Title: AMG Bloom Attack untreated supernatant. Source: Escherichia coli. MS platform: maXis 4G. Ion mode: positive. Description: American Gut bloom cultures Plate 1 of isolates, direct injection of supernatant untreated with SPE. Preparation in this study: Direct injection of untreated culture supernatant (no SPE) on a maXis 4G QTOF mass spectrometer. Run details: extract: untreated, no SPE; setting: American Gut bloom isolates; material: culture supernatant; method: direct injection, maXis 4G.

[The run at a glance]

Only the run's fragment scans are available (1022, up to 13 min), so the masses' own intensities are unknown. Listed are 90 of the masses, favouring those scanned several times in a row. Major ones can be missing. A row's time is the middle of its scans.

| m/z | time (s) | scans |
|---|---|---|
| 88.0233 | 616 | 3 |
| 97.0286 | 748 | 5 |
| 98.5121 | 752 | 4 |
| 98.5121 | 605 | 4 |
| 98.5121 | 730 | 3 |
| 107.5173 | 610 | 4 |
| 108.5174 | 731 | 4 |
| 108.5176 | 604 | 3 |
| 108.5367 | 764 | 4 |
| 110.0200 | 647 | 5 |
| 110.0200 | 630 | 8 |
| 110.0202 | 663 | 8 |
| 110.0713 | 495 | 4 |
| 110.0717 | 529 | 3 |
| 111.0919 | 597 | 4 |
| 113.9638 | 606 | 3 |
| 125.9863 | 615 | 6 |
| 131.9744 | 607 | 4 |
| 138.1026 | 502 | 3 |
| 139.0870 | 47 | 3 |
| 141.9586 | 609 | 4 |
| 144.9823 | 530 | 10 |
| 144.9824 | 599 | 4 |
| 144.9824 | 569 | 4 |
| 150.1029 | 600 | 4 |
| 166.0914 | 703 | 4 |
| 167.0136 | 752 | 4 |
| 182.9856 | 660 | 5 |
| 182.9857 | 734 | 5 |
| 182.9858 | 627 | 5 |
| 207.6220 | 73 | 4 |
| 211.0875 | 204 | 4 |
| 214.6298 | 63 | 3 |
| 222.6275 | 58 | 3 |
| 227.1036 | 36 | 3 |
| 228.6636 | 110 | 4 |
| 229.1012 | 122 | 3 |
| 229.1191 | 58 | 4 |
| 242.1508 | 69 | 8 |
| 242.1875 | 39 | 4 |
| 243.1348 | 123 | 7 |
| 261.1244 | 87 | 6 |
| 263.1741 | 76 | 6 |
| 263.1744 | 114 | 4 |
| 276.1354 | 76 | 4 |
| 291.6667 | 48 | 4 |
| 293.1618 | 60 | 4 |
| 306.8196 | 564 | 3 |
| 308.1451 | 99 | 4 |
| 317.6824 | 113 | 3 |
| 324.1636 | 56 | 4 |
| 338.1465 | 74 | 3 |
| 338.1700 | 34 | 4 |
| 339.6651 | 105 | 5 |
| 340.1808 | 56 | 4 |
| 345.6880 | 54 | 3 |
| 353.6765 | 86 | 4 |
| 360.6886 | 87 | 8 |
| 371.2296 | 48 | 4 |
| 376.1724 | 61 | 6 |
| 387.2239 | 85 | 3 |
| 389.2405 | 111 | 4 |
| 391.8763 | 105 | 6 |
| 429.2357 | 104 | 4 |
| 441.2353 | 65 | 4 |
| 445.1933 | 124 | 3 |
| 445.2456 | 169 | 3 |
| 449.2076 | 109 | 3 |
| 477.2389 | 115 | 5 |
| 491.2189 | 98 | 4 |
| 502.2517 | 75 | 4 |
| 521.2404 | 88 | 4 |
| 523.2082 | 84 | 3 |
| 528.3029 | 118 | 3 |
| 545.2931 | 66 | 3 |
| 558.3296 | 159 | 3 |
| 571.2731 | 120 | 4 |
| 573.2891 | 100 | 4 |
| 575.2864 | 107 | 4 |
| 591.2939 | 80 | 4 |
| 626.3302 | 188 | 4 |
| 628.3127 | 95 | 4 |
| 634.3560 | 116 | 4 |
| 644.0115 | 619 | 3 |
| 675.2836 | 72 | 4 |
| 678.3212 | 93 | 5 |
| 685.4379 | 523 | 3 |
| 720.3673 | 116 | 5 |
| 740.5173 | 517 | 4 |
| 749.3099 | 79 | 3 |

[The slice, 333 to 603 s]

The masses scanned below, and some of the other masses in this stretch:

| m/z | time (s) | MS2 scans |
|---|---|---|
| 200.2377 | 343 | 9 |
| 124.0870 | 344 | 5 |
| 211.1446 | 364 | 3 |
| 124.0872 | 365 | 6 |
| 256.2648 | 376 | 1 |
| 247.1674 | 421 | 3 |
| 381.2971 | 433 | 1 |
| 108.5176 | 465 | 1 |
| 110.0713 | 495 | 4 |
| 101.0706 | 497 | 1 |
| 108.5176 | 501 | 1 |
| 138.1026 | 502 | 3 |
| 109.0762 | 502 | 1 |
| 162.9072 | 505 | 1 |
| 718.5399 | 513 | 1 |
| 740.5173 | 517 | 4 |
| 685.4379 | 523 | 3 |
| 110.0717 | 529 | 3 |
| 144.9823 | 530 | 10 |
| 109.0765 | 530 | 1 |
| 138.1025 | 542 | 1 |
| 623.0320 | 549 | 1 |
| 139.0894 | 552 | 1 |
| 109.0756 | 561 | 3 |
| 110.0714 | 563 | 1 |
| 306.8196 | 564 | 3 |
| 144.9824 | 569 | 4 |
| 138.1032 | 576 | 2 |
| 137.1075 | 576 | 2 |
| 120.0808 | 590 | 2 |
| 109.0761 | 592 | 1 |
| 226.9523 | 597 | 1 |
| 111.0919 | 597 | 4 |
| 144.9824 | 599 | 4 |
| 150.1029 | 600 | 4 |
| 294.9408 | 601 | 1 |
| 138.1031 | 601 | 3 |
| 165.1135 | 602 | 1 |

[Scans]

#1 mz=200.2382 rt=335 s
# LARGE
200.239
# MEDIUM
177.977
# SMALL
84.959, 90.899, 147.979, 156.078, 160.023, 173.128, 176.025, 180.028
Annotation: Ion formula probably C13H30N+.

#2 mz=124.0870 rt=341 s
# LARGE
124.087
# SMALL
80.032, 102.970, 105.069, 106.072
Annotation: C6H10N3+; most likely C6H9N3 as [M+H]+. No structure assigned.

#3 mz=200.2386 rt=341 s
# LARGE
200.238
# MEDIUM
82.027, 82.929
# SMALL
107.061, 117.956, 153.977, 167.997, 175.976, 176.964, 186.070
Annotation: Ion formula probably C13H30N+. A better scan would help confirm this.

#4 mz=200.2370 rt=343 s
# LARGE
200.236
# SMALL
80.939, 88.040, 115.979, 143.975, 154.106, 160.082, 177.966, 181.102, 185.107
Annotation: Ion formula probably C13H30N+. A better scan would help confirm this.

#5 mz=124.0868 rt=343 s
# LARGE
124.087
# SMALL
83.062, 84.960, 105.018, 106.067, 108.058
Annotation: Composition C6H10N3+; not identified further. A better scan would help confirm this.

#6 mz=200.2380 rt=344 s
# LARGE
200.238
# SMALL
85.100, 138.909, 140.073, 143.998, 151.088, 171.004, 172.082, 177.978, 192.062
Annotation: Ion formula probably C13H30N+.

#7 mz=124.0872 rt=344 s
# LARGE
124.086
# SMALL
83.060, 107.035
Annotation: Composition C6H10N3+; not identified further. A better scan would help confirm this.
Assigned peaks:
124.086: C6H10N3+ precursor
83.060: C4H7N2+ loss of C2H3N

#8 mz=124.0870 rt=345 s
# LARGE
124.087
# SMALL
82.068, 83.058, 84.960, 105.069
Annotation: Composition C6H10N3+; not identified further.

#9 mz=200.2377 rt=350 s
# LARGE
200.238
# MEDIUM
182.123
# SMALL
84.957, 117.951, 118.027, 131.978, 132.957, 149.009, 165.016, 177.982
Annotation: Ion formula probably C13H30N+.

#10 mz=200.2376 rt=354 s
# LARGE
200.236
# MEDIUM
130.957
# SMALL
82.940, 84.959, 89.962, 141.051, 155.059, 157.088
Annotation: Ion formula probably C13H30N+.

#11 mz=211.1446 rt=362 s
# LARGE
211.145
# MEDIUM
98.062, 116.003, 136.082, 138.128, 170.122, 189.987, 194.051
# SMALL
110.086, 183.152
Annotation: Ion formula probably C11H19N2O2+.

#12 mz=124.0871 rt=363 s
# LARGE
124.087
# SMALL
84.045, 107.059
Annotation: Composition C6H10N3+; not identified further. A better scan would help confirm this.

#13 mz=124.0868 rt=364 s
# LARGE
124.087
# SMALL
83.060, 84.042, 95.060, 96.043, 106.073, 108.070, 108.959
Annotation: Composition C6H10N3+; not identified further. A better scan would help confirm this.

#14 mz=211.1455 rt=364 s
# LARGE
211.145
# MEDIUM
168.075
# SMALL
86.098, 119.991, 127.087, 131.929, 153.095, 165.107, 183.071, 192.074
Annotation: Composition C11H19N2O2+; not identified further. A better scan would help confirm this.

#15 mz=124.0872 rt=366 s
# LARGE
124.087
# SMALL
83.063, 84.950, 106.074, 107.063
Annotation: Composition C6H10N3+; not identified further. A better scan would help confirm this.

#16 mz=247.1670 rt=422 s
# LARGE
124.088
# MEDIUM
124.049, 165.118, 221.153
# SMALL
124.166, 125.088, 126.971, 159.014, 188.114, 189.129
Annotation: Composition C12H19N6+; not identified further.
Assigned peaks:
124.088: C6H10N3+

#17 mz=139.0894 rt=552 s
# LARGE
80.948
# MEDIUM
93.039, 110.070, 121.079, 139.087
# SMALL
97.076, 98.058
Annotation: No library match. No formula scored well. Precursor loses H2O to 121.079.

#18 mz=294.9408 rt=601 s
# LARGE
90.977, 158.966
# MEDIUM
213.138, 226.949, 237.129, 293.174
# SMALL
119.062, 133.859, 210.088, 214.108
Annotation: Likely salt cluster ion.

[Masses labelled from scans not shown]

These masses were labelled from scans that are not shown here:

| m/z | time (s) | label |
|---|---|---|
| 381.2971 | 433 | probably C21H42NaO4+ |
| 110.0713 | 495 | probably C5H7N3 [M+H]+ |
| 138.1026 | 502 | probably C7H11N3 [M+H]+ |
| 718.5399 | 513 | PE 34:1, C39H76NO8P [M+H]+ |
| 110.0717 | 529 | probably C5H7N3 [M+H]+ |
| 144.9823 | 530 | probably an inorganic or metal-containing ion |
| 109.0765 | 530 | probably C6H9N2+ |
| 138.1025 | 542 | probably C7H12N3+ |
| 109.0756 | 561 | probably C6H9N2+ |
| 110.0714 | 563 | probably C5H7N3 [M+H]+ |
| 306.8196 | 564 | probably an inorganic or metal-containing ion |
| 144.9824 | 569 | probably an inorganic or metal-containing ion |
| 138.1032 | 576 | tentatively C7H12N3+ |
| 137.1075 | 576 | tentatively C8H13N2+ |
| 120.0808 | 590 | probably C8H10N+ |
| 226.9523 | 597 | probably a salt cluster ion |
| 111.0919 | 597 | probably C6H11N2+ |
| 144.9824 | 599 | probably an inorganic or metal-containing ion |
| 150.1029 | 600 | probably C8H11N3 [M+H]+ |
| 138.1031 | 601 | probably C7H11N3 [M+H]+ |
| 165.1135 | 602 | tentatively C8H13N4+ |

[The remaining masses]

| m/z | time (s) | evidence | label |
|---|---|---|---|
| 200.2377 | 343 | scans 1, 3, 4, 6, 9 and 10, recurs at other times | tentatively C13H30N+ (perhaps background, or a peak's tail) |
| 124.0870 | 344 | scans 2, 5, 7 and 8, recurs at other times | probably C6H9N3 [M+H]+ (perhaps background, or a peak's tail) |
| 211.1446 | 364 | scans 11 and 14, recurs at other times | tentatively C11H19N2O2+ (perhaps background, or a peak's tail) |
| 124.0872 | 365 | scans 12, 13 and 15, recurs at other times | probably C6H10N3+ (perhaps background, or a peak's tail) |
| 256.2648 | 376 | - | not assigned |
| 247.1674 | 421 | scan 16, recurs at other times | C12H19N6+ (perhaps background, or a peak's tail) |
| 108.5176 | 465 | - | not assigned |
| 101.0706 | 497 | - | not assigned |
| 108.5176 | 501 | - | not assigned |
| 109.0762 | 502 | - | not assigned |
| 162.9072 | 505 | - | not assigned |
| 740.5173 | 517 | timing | probably [M+Na]+ of the molecule that gives 718.5399 (PE 34:1) |
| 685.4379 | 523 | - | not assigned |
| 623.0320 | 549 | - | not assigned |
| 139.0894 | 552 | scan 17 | not assigned |
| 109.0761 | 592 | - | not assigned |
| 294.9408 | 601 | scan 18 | probably a salt cluster ion |

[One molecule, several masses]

- At 513 s, 2 masses probably come from one molecule, PE 34:1 (C39H76NO8P): 718.5399 [M+H]+ and 740.5173 [M+Na]+.